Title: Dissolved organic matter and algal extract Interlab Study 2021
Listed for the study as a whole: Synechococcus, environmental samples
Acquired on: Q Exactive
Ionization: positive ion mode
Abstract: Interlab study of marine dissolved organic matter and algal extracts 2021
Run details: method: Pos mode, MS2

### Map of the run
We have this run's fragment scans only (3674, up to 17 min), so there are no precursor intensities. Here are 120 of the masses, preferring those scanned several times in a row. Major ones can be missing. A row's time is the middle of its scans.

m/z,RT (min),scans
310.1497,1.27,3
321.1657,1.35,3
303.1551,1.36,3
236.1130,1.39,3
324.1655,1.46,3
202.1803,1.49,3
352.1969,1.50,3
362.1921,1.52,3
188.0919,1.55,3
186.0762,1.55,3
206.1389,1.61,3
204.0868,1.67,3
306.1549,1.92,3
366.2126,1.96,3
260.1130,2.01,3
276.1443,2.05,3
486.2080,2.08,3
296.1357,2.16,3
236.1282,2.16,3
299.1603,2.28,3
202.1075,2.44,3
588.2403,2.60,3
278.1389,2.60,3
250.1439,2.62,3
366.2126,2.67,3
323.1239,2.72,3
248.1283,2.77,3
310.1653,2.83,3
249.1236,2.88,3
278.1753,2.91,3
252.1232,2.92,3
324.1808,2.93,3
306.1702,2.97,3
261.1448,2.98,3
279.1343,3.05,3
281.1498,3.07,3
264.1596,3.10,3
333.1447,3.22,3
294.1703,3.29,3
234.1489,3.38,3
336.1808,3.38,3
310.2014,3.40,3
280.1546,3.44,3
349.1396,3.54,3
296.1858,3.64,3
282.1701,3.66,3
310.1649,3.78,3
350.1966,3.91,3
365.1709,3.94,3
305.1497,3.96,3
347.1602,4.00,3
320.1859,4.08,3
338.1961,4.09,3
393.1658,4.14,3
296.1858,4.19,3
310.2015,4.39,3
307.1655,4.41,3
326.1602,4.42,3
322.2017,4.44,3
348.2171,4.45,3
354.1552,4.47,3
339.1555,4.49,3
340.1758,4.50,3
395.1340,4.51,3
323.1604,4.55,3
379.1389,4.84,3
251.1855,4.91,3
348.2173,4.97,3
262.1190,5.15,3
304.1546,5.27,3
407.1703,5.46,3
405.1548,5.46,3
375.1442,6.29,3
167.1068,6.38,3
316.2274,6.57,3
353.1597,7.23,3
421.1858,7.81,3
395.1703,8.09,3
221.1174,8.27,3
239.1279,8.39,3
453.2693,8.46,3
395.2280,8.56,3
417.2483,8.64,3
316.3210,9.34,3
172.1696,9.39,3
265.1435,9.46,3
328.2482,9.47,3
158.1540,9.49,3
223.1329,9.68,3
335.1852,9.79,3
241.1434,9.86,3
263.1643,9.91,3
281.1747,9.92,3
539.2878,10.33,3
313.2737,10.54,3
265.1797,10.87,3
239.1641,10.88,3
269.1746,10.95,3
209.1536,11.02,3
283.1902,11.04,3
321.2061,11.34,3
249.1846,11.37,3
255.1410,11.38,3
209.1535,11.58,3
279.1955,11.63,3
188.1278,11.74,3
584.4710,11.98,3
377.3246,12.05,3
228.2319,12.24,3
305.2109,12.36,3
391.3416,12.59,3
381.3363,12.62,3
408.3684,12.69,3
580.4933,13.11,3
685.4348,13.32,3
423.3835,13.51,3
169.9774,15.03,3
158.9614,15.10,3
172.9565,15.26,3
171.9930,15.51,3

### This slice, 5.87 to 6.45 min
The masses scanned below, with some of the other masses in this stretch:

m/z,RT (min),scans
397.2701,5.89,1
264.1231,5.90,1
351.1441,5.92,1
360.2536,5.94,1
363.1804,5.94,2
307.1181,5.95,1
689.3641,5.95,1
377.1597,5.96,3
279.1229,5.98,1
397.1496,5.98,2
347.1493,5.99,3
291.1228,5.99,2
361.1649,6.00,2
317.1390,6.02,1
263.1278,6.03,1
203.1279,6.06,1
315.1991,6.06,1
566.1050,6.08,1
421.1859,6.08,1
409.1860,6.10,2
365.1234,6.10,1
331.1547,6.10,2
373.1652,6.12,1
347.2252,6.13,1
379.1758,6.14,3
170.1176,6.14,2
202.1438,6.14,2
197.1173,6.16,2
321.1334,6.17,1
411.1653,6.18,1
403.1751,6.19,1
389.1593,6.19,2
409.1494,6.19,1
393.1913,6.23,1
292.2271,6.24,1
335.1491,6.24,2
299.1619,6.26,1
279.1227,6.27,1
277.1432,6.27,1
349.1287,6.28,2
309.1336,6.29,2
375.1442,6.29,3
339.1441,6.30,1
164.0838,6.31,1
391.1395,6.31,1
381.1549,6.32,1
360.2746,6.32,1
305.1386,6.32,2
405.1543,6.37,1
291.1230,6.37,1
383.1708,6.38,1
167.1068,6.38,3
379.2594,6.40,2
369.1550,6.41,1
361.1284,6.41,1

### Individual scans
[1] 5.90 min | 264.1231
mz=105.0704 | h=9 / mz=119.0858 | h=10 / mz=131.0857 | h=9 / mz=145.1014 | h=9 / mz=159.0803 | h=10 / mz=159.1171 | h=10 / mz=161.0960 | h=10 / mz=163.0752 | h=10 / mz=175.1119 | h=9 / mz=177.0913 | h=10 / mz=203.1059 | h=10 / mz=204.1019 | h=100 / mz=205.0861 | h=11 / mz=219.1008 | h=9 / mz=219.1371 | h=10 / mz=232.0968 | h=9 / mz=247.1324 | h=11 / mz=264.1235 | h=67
Ion formula C14H18NO4+; adduct and structure open. (p = 1.00).
Peaks: 105.0704 C8H9+ (loss of C6H9NO4) | 119.0858 C9H11+ (loss of C5H7NO4) | 131.0857 C10H11+ (loss of C4H7NO4) | 145.1014 C11H13+ (loss of C3H5NO4) | 159.0803 C11H11O+ (loss of C3H7NO3) | 159.1171 C12H15+ (loss of C2H3NO4) | 161.0960 C11H13O+ (loss of C3H5NO3) | 163.0752 C10H11O2+ (loss of C4H7NO2) | 175.1119 C12H15O+ (loss of C2H3NO3) | 177.0913 C11H13O2+ (loss of C3H5NO2) | 204.1019 C12H14NO2+ (loss of C2H4O2) | 205.0861 C12H13O3+ (loss of C2H5NO) | 232.0968 C13H14NO3+ (loss of CH4O) | 264.1235 precursor

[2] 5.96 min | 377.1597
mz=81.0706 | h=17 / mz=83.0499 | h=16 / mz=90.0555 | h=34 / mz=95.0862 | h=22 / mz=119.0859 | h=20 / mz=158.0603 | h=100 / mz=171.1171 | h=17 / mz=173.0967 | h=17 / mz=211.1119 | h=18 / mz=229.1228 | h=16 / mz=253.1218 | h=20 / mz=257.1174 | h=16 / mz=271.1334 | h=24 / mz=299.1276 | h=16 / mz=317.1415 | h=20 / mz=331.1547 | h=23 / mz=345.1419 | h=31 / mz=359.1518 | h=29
Precursor loses CH2O2 to 331.1547. By mass alone: 171.1171 C13H15+, 119.0859 C9H11+, 95.0862 C7H11+, 90.0555 C3H8NO2+, 83.0499 C5H7O+, 81.0706 C6H9+.

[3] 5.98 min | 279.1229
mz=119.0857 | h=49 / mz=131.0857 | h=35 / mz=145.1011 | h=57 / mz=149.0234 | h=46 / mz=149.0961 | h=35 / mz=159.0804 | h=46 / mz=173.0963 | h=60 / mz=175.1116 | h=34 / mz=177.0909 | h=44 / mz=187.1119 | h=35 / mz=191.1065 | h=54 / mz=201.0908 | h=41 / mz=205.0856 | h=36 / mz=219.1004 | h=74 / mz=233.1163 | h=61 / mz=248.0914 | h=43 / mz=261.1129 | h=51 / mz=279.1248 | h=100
Ion formula C15H19O5+; adduct and structure open. (p = 1.00).
Peaks: 119.0857 C9H11+ (loss of C6H8O5) | 131.0857 C10H11+ (loss of C5H8O5) | 145.1011 C11H13+ (loss of C4H6O5) | 149.0234 C8H5O3+ (loss of C7H14O2) | 149.0961 C10H13O+ (loss of C5H6O4) | 159.0804 C11H11O+ (loss of C4H8O4) | 173.0963 C12H13O+ (loss of C3H6O4) | 175.1116 C12H15O+ (loss of C3H4O4) | 177.0909 C11H13O2+ (loss of C4H6O3) | 187.1119 C13H15O+ (loss of C2H4O4) | 191.1065 C12H15O2+ (loss of C3H4O3) | 201.0908 C13H13O2+ (loss of C2H6O3) | 205.0856 C12H13O3+ (loss of C3H6O2) | 261.1129 C15H17O4+ (loss of H2O) | 279.1248 precursor

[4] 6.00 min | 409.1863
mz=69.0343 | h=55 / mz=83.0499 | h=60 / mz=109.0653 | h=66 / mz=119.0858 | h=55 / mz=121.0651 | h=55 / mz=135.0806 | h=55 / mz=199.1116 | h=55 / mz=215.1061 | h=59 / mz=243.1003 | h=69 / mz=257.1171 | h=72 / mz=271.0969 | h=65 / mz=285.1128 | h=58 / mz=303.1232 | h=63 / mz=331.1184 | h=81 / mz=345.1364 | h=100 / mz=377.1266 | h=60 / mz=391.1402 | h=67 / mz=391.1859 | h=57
C21H29O8+; most likely C21H28O8 as [M+H]+. No structure assigned. (p = 0.88).
Peaks: 69.0343 C4H5O+ | 83.0499 C5H7O+ | 109.0653 C7H9O+ | 119.0858 C9H11+ | 121.0651 C8H9O+ | 135.0806 C9H11O+ | 199.1116 C14H15O+ | 257.1171 C16H17O3+ (loss of C5H12O5) | 303.1232 C17H19O5+ (loss of C4H10O3) | 331.1184 C18H19O6+

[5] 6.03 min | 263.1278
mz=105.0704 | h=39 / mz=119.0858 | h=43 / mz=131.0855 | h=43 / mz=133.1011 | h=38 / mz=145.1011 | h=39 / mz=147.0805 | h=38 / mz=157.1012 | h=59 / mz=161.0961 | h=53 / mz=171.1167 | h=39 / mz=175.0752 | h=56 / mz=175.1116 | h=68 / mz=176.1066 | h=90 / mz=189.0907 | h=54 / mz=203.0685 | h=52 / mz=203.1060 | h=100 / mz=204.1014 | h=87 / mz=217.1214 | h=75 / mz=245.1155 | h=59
Precursor loses C2H4O2 to 203.1060, C5H8O4 to 131.0855. By mass alone: 171.1167 C13H15+, 157.1012 C12H13+, 145.1011 C11H13+, 131.0855 C10H11+, 119.0858 C9H11+, 105.0704 C8H9+.

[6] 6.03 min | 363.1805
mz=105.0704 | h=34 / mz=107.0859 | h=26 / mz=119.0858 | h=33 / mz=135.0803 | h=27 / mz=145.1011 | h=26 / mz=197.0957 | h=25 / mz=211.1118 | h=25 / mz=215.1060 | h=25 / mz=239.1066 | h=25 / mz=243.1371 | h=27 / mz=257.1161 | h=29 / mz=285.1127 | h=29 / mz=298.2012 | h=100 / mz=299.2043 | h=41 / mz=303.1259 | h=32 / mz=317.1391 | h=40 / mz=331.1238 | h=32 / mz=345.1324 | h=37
Precursor loses C2H6O to 317.1391. By mass alone: 145.1011 C11H13+, 119.0858 C9H11+, 107.0859 C8H11+, 105.0704 C8H9+.

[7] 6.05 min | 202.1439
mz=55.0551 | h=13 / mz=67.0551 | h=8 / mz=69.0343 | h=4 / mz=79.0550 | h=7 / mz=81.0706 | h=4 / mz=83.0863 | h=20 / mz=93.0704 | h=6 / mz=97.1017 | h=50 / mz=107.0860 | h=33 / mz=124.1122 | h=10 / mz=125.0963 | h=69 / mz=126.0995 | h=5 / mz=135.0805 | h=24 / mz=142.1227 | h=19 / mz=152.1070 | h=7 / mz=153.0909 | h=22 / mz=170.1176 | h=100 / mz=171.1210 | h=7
C10H20NO3+; most likely C10H19NO3 as [M+H]+. No structure assigned. (p = 0.99). Class: Fatty Acyls.
Chance of each structure for C10H19NO3 [M+H]+: methyl 9-amino-9-oxononanoate, COC(=O)CCCCCCCC(N)=O (0.42) | 10-amino-10-oxodecanoic acid, NC(=O)CCCCCCCCC(=O)O (0.03) | 8-amino-3,6-dimethyl-8-oxooctanoic acid, CC(CCC(C)CC(=O)O)CC(N)=O (0.03) | other (0.52)
Peaks: 55.0551 C4H7+ (loss of C6H13NO3) | 67.0551 C5H7+ (loss of C5H13NO3) | 69.0343 C4H5O+ (loss of C6H15NO2) | 79.0550 C6H7+ | 81.0706 C6H9+ (loss of C4H11NO3) | 83.0863 C6H11+ (loss of C4H9NO3) | 93.0704 C7H9+ | 97.1017 C7H13+ (loss of C3H7NO3) | 107.0860 C8H11+ | 124.1122 C8H14N+ (loss of C2H6O3) | 125.0963 C8H13O+ (loss of C2H7NO2) | 135.0805 C9H11O+ | 142.1227 C8H16NO+ (loss of C2H4O2) | 152.1070 C9H14NO+ | 153.0909 C9H13O2+ | 170.1176 C9H16NO2+ (loss of CH4O)

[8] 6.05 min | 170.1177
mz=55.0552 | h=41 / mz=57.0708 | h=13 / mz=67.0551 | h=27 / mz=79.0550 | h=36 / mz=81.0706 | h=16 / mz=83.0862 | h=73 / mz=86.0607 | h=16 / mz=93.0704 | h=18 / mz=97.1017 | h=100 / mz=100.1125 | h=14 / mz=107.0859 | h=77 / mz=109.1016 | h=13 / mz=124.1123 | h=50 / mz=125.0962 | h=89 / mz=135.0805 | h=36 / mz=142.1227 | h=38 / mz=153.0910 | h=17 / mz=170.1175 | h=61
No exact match. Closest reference: Azelaic acid, O=C(O)CCCCCCCC(=O)O ([M+H-H2O]+ 171.1016), shifted by -0.9840 (+HN -O). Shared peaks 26, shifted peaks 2. That gives C9H16NO2+. The link is tentative.
Peaks: 55.0552 C4H7+ (loss of C5H9NO2) | 67.0551 C5H7+ (loss of C4H9NO2) | 79.0550 C6H7+ (loss of C3H9NO2) | 81.0706 C6H9+ (loss of C3H7NO2) | 83.0862 C6H11+ (loss of C3H5NO2) | 93.0704 C7H9+ (loss of C2H7NO2) | 97.1017 C7H13+ (loss of C2H3NO2) | 100.1125 C6H14N+ (loss of C3H2O2) | 107.0859 C8H11+ (loss of CH5NO2) | 124.1123 C8H14N+ (loss of CH2O2) | 125.0962 C8H13O+ (loss of CH3NO) | 135.0805 C9H11O+ (loss of H2O + NH3) | 153.0910 C9H13O2+ (loss of NH3) | 170.1175 precursor

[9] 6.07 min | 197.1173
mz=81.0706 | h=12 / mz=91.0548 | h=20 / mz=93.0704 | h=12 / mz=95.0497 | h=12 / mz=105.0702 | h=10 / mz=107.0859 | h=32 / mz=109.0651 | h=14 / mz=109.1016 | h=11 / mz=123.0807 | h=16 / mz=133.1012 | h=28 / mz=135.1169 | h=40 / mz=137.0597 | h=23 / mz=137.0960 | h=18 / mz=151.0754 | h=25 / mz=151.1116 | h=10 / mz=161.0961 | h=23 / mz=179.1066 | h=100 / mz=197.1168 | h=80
Likely Loliolide, CC1(C)CC(O)CC2(C)OC(=O)C=C12 (C11H16O3, [M+H]+). (p = 0.82). Class: Benzofurans.
Chance of each structure for C11H16O3 [M+H]+: Loliolide, CC1(C)CC(O)CC2(C)OC(=O)C=C12 (0.82) | other (0.18)
Peaks: 81.0706 C6H9+ (loss of C5H8O3) | 91.0548 C7H7+ (loss of C4H10O3) | 93.0704 C7H9+ (loss of C4H8O3) | 95.0497 C6H7O+ (loss of C5H10O2) | 105.0702 C8H9+ (loss of C3H8O3) | 107.0859 C8H11+ (loss of C3H6O3) | 109.0651 C7H9O+ (loss of C4H8O2) | 109.1016 C8H13+ (loss of C3H4O3) | 135.1169 C10H15+ (loss of CH2O3) | 137.0597 C8H9O2+ (loss of C3H8O) | 137.0960 C9H13O+ (loss of C2H4O2) | 151.0754 C9H11O2+ (loss of C2H6O) | 151.1116 C10H15O+ (loss of CH2O2) | 161.0961 C11H13O+ (loss of 2 H2O) | 179.1066 C11H15O2+ (loss of H2O) | 197.1168 precursor

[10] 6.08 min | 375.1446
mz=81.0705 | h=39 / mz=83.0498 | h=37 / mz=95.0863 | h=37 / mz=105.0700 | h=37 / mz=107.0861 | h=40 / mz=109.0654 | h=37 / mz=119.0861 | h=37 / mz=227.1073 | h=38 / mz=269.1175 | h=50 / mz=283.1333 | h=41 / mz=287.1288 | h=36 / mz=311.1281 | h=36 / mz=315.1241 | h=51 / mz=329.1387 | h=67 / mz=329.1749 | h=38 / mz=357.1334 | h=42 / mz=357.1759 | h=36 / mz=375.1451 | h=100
Ion formula C20H23O7+; adduct and structure open. (p = 0.98).
Peaks: 81.0705 C6H9+ | 83.0498 C5H7O+ | 95.0863 C7H11+ | 105.0700 C8H9+ | 107.0861 C8H11+ | 109.0654 C7H9O+ | 119.0861 C9H11+ | 227.1073 C15H15O2+ (loss of C5H8O5) | 269.1175 C17H17O3+ (loss of C3H6O4) | 283.1333 C18H19O3+ (loss of C2H4O4) | 287.1288 C17H19O4+ (loss of C3H4O3) | 311.1281 C19H19O4+ (loss of CH2O2 + H2O) | 315.1241 C18H19O5+ (loss of C2H4O2) | 329.1387 C19H21O5+ (loss of CH2O2) | 357.1334 C20H21O6+ (loss of H2O) | 375.1451 precursor

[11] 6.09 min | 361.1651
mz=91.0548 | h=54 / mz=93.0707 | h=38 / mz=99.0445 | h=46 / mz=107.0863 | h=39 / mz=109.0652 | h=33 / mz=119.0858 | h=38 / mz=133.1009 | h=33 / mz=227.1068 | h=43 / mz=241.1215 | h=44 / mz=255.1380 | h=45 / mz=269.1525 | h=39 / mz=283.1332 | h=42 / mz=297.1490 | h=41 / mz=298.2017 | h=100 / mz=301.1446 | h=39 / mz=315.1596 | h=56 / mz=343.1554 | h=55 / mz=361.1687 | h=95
Ion formula C20H25O6+; adduct and structure open. (p = 1.00).
Peaks: 91.0548 C7H7+ | 93.0707 C7H9+ | 99.0445 C5H7O2+ | 107.0863 C8H11+ | 109.0652 C7H9O+ | 119.0858 C9H11+ | 227.1068 C15H15O2+ (loss of C5H10O4) | 255.1380 C17H19O2+ (loss of C3H6O4) | 283.1332 C18H19O3+ (loss of C2H6O3) | 297.1490 C19H21O3+ (loss of CH2O2 + H2O) | 301.1446 C18H21O4+ (loss of C2H4O2) | 315.1596 C19H23O4+ (loss of CH2O2) | 343.1554 C20H23O5+ (loss of H2O) | 361.1687 precursor

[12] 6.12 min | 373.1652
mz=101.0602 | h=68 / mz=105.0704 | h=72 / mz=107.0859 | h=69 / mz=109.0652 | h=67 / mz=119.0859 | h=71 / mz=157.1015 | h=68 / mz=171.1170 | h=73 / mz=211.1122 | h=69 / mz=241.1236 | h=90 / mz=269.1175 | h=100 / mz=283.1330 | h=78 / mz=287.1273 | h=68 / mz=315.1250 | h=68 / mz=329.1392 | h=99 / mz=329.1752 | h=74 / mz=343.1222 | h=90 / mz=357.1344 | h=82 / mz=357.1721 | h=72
Best ion formula, uncertain: C21H25O6+. (p = 0.57).
Peaks: 101.0602 C5H9O2+ | 105.0704 C8H9+ | 107.0859 C8H11+ | 109.0652 C7H9O+ | 119.0859 C9H11+ | 157.1015 C12H13+ | 171.1170 C13H15+ | 211.1122 C15H15O+ (loss of C6H10O5) | 241.1236 C16H17O2+ (loss of C5H8O4) | 269.1175 C17H17O3+ (loss of C4H8O3) | 283.1330 C18H19O3+ (loss of C3H6O3) | 329.1392 C19H21O5+ (loss of C2H4O) | 329.1752 C20H25O4+ (loss of CO2) | 357.1344 C20H21O6+ (loss of CH4)

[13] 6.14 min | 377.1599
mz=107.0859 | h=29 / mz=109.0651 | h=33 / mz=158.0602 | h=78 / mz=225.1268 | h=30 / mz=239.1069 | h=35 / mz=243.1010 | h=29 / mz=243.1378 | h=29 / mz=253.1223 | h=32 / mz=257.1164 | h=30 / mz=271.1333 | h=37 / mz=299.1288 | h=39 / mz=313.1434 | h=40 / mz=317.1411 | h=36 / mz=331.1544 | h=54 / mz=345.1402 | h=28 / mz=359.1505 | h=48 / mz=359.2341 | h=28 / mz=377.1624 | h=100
C20H25O7+; most likely C20H24O7 as [M+H]+. No structure assigned. (p = 0.80).
Peaks: 107.0859 C8H11+ | 109.0651 C7H9O+ | 239.1069 C16H15O2+ (loss of C4H10O5) | 243.1378 C16H19O2+ (loss of C4H6O5) | 253.1223 C17H17O2+ (loss of C3H8O5) | 271.1333 C17H19O3+ (loss of C3H6O4) | 299.1288 C18H19O4+ (loss of C2H6O3) | 313.1434 C19H21O4+ (loss of CH2O2 + H2O) | 331.1544 C19H23O5+ (loss of CH2O2) | 359.1505 C20H23O6+ (loss of H2O) | 377.1624 precursor

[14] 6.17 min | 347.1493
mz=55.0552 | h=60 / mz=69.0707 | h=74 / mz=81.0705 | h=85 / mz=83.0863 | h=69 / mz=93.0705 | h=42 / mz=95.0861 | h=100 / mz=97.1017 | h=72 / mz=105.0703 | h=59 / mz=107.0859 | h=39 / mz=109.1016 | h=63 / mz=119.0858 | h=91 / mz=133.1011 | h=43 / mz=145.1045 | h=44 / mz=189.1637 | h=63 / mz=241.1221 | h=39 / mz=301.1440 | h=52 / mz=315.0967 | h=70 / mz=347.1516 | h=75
Ion formula C19H23O6+; adduct and structure open. (p = 1.00).
Peaks: 55.0552 C4H7+ | 69.0707 C5H9+ | 81.0705 C6H9+ | 83.0863 C6H11+ | 93.0705 C7H9+ | 95.0861 C7H11+ | 97.1017 C7H13+ | 105.0703 C8H9+ | 107.0859 C8H11+ | 109.1016 C8H13+ | 119.0858 C9H11+ | 241.1221 C16H17O2+ (loss of C3H6O4) | 301.1440 C18H21O4+ (loss of CH2O2) | 347.1516 precursor

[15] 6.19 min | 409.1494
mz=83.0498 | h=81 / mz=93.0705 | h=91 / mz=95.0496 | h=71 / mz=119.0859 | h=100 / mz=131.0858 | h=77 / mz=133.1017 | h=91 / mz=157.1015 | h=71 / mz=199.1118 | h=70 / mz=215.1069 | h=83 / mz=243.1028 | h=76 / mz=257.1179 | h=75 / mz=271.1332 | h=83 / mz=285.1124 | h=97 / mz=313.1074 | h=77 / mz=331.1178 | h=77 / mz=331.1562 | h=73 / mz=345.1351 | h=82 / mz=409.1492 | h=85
C20H25O9+; most likely C20H24O9 as [M+H]+. No structure assigned. (p = 0.99).
Peaks: 83.0498 C5H7O+ | 93.0705 C7H9+ | 95.0496 C6H7O+ | 119.0859 C9H11+ | 131.0858 C10H11+ | 157.1015 C12H13+ | 199.1118 C14H15O+ | 215.1069 C14H15O2+ (loss of C6H10O7) | 243.1028 C15H15O3+ (loss of C5H10O6) | 257.1179 C16H17O3+ (loss of C4H8O6) | 271.1332 C17H19O3+ (loss of C3H6O6) | 285.1124 C17H17O4+ (loss of C3H8O5) | 313.1074 C18H17O5+ | 331.1178 C18H19O6+ (loss of C2H6O3) | 331.1562 C19H23O5+ (loss of CH2O4) | 345.1351 C19H21O6+ (loss of CH2O2 + H2O) | 409.1492 precursor

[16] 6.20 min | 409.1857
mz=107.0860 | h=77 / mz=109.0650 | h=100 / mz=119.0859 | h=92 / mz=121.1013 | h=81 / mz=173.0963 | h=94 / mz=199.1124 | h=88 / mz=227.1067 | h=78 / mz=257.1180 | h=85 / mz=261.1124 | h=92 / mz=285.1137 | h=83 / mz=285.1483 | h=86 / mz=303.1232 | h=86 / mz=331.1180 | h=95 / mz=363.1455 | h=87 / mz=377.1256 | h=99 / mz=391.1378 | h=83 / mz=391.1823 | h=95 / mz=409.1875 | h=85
C21H29O8+; most likely C21H28O8 as [M+H]+. No structure assigned. (p = 0.98).
Peaks: 107.0860 C8H11+ | 109.0650 C7H9O+ | 119.0859 C9H11+ | 173.0963 C12H13O+ | 199.1124 C14H15O+ | 227.1067 C15H15O2+ (loss of C6H14O6) | 257.1180 C16H17O3+ (loss of C5H12O5) | 261.1124 C15H17O4+ (loss of C6H12O4) | 285.1483 C18H21O3+ (loss of C3H8O5) | 303.1232 C17H19O5+ (loss of C4H10O3) | 331.1180 C18H19O6+ | 363.1455 C19H23O7+ (loss of C2H6O) | 409.1875 precursor

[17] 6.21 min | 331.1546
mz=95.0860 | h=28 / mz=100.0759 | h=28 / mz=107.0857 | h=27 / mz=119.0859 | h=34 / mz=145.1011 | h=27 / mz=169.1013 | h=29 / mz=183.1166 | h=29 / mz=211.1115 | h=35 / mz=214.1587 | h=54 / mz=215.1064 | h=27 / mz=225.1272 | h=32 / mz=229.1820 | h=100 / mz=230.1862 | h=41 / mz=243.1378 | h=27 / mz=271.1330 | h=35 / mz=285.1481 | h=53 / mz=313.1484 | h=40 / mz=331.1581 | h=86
C19H23O5+; most likely C19H22O5 as [M+H]+. No structure assigned. (p = 0.94).
Peaks: 95.0860 C7H11+ | 107.0857 C8H11+ | 119.0859 C9H11+ | 145.1011 C11H13+ (loss of C8H10O5) | 169.1013 C13H13+ (loss of C6H10O5) | 183.1166 C14H15+ (loss of C5H8O5) | 211.1115 C15H15O+ (loss of C4H8O4) | 215.1064 C14H15O2+ (loss of C5H8O3) | 225.1272 C16H17O+ (loss of C3H6O4) | 243.1378 C16H19O2+ (loss of C3H4O3) | 271.1330 C17H19O3+ (loss of C2H4O2) | 331.1581 precursor

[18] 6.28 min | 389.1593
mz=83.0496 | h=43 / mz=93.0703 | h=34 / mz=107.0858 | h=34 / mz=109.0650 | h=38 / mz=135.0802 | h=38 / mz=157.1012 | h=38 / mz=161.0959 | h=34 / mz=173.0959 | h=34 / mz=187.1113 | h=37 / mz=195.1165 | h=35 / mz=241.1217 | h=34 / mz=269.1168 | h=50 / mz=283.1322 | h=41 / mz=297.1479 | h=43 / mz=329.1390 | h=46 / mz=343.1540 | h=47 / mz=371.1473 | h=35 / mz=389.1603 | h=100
Ion formula C21H25O7+; adduct and structure open. (p = 1.00).
Peaks: 83.0496 C5H7O+ | 93.0703 C7H9+ | 107.0858 C8H11+ | 109.0650 C7H9O+ | 135.0802 C9H11O+ | 157.1012 C12H13+ | 161.0959 C11H13O+ | 173.0959 C12H13O+ | 187.1113 C13H15O+ | 195.1165 C15H15+ (loss of C6H10O7) | 329.1390 C19H21O5+ (loss of C2H4O2) | 343.1540 C20H23O5+ (loss of CH2O2) | 389.1603 precursor

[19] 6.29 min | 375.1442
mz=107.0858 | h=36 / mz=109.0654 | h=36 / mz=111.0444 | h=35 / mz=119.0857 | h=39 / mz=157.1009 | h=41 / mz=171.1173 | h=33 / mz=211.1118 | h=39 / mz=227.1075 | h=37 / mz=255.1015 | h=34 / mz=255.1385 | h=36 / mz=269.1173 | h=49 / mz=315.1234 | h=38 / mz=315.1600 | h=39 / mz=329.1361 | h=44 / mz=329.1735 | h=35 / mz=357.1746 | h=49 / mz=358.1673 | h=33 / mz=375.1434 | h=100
C20H23O7+; most likely C20H22O7 as [M+H]+. No structure assigned. (p = 0.87).
Peaks: 107.0858 C8H11+ | 109.0654 C7H9O+ | 111.0444 C6H7O2+ | 119.0857 C9H11+ | 157.1009 C12H13+ | 171.1173 C13H15+ | 211.1118 C15H15O+ (loss of C5H8O6) | 227.1075 C15H15O2+ (loss of C5H8O5) | 255.1015 C16H15O3+ (loss of C4H8O4) | 255.1385 C17H19O2+ (loss of C3H4O5) | 269.1173 C17H17O3+ (loss of C3H6O4) | 315.1234 C18H19O5+ (loss of C2H4O2) | 375.1434 precursor

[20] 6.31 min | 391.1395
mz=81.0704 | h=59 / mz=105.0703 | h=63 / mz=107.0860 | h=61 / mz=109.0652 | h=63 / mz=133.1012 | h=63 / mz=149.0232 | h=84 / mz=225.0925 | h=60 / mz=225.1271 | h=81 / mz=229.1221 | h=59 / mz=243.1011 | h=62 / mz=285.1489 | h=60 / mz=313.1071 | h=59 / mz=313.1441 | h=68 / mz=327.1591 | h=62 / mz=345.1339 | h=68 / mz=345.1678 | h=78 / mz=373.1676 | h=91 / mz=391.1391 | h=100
Best ion formula, uncertain: C20H23O8+. (p = 0.60).
Peaks: 81.0704 C6H9+ | 105.0703 C8H9+ | 107.0860 C8H11+ | 109.0652 C7H9O+ | 149.0232 C8H5O3+ | 225.0925 C15H13O2+ (loss of C5H10O6) | 225.1271 C16H17O+ (loss of C4H6O7) | 229.1221 C15H17O2+ (loss of C5H6O6) | 285.1489 C18H21O3+ (loss of C2H2O5) | 313.1071 C18H17O5+ (loss of C2H6O3) | 313.1441 C19H21O4+ (loss of CH2O4) | 345.1339 C19H21O6+ (loss of CH2O2) | 391.1391 precursor

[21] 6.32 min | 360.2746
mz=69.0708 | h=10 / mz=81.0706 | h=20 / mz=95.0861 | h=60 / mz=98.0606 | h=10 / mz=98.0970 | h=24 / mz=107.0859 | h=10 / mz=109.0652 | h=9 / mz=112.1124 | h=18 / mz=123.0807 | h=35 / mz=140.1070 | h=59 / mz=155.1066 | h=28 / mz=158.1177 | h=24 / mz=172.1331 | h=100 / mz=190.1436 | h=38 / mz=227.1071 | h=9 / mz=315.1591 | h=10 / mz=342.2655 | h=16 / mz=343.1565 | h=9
C19H38NO5+; most likely C19H37NO5 as [M+H]+. No structure assigned. (p = 0.97).
Peaks: 69.0708 C5H9+ | 81.0706 C6H9+ | 95.0861 C7H11+ | 98.0606 C5H8NO+ | 98.0970 C6H12N+ | 107.0859 C8H11+ | 109.0652 C7H9O+ | 112.1124 C7H14N+ | 140.1070 C8H14NO+ | 155.1066 C9H15O2+ | 158.1177 C8H16NO2+ | 172.1331 C9H18NO2+ (loss of C10H20O3) | 190.1436 C9H20NO3+ (loss of C10H18O2) | 342.2655 C19H36NO4+ (loss of H2O)

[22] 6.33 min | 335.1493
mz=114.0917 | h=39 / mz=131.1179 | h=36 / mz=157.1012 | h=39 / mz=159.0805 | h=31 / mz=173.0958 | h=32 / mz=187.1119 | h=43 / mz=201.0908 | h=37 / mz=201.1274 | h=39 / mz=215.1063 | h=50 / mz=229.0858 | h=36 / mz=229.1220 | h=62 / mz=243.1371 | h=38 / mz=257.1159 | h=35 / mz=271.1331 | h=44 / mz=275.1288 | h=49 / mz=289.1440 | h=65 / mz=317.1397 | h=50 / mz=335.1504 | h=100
Ion formula C18H23O6+; adduct and structure open. (p = 1.00).
Peaks: 157.1012 C12H13+ (loss of C6H10O6) | 159.0805 C11H11O+ (loss of C7H12O5) | 173.0958 C12H13O+ (loss of C6H10O5) | 187.1119 C13H15O+ (loss of C5H8O5) | 201.0908 C13H13O2+ (loss of C5H10O4) | 201.1274 C14H17O+ (loss of C4H6O5) | 215.1063 C14H15O2+ (loss of C4H8O4) | 229.0858 C14H13O3+ (loss of C4H10O3) | 229.1220 C15H17O2+ (loss of C3H6O4) | 271.1331 C17H19O3+ (loss of CH2O2 + H2O) | 275.1288 C16H19O4+ (loss of C2H4O2) | 289.1440 C17H21O4+ (loss of CH2O2) | 317.1397 C18H21O5+ (loss of H2O) | 335.1504 precursor

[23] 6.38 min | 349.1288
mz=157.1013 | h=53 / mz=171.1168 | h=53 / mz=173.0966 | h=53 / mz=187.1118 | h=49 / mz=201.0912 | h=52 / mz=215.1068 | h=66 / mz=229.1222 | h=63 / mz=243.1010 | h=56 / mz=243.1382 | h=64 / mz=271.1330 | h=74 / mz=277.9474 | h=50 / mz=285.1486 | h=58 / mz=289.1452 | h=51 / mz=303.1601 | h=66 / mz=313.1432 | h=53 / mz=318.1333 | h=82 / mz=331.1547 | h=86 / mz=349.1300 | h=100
Best ion formula, uncertain: C18H21O7+. (p = 0.75).
Peaks: 157.1013 C12H13+ (loss of C6H8O7) | 171.1168 C13H15+ (loss of C5H6O7) | 173.0966 C12H13O+ (loss of C6H8O6) | 187.1118 C13H15O+ (loss of C5H6O6) | 201.0912 C13H13O2+ (loss of C5H8O5) | 215.1068 C14H15O2+ (loss of C4H6O5) | 229.1222 C15H17O2+ (loss of C3H4O5) | 243.1382 C16H19O2+ (loss of C2H2O5) | 271.1330 C17H19O3+ (loss of CH2O4) | 349.1300 precursor

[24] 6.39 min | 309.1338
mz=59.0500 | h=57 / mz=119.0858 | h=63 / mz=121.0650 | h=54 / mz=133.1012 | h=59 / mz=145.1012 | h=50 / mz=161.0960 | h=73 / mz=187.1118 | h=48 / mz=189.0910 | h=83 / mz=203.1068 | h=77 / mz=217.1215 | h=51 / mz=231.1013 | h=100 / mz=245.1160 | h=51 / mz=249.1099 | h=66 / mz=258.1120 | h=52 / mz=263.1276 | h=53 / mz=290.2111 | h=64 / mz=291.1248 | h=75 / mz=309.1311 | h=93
Ion formula C16H21O6+; adduct and structure open. (p = 1.00).
Peaks: 59.0500 C3H7O+ | 119.0858 C9H11+ (loss of C7H10O6) | 121.0650 C8H9O+ (loss of C8H12O5) | 145.1012 C11H13+ (loss of C5H8O6) | 161.0960 C11H13O+ (loss of C5H8O5) | 187.1118 C13H15O+ (loss of C3H6O5) | 189.0910 C12H13O2+ (loss of C4H8O4) | 203.1068 C13H15O2+ (loss of C3H6O4) | 231.1013 C14H15O3+ (loss of C2H6O3) | 263.1276 C15H19O4+ (loss of CH2O2) | 309.1311 precursor

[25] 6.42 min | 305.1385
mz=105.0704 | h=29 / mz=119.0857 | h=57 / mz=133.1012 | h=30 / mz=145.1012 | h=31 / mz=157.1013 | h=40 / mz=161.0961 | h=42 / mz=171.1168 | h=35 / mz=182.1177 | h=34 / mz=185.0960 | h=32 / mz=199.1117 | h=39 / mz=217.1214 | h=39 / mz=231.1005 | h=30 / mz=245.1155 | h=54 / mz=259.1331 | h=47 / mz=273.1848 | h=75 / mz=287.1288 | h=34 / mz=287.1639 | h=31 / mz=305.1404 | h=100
Ion formula C17H21O5+; adduct and structure open. (p = 1.00).
Peaks: 105.0704 C8H9+ | 119.0857 C9H11+ (loss of C8H10O5) | 145.1012 C11H13+ (loss of C6H8O5) | 157.1013 C12H13+ (loss of C5H8O5) | 161.0961 C11H13O+ (loss of C6H8O4) | 171.1168 C13H15+ (loss of C4H6O5) | 185.0960 C13H13O+ (loss of C4H8O4) | 199.1117 C14H15O+ (loss of C3H6O4) | 259.1331 C16H19O3+ (loss of CH2O2) | 287.1288 C17H19O4+ (loss of H2O) | 305.1404 precursor

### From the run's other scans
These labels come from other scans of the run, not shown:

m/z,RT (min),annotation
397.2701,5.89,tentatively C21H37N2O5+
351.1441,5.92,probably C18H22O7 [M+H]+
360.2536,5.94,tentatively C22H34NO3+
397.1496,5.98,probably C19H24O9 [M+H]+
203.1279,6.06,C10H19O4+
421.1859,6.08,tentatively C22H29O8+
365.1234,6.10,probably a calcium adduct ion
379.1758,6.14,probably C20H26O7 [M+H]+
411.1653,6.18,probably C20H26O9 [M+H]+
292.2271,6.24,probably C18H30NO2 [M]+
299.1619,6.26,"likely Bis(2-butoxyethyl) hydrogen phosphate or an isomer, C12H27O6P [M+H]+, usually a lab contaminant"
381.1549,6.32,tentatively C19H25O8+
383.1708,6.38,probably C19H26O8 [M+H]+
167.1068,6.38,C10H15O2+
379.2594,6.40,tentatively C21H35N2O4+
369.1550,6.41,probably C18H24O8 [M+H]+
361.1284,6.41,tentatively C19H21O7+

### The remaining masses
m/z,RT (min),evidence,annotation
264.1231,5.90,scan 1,C14H18NO4+
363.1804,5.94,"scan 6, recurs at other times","unassigned (perhaps background, or a peak's tail)"
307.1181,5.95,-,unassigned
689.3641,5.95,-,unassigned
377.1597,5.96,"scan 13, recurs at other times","probably C20H24O7 [M+H]+ (perhaps background, or a peak's tail)"
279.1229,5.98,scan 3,C15H19O5+
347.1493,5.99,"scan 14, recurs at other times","C19H23O6+ (perhaps background, or a peak's tail)"
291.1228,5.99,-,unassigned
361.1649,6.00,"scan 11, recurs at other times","C20H25O6+ (perhaps background, or a peak's tail)"
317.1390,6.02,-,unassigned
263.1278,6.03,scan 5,unassigned
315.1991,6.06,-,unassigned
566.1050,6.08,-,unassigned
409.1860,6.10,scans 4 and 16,probably C21H28O8 [M+H]+
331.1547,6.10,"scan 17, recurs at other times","probably C19H22O5 [M+H]+ (perhaps background, or a peak's tail)"
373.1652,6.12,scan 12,tentatively C21H25O6+
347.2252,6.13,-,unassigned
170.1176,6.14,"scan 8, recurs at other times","C9H16NO2+ (perhaps background, or a peak's tail)"
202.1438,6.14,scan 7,probably C10H19NO3 [M+H]+
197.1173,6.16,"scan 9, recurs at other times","likely Loliolide, C11H16O3 [M+H]+ (perhaps background, or a peak's tail)"
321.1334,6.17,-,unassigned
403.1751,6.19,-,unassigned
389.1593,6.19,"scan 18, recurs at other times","C21H25O7+ (perhaps background, or a peak's tail)"
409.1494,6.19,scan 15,probably C20H24O9 [M+H]+
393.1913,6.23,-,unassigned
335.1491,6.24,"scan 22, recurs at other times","C18H23O6+ (perhaps background, or a peak's tail)"
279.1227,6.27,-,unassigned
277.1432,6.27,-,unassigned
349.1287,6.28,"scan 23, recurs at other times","tentatively C18H21O7+ (perhaps background, or a peak's tail)"
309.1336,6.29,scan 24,C16H21O6+
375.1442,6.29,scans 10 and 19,probably C20H22O7 [M+H]+
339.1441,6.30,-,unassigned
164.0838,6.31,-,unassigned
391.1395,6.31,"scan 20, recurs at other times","tentatively C20H23O8+ (perhaps background, or a peak's tail)"
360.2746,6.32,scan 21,probably C19H37NO5 [M+H]+
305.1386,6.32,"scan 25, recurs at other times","C17H21O5+ (perhaps background, or a peak's tail)"
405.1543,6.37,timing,probably [M+Na]+ of the molecule that gives 383.1708 (C19H26O8)
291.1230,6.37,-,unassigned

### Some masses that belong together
- At 6.38 min, 2 masses probably come from one molecule, C19H26O8: 383.1708 [M+H]+ and 405.1543 [M+Na]+.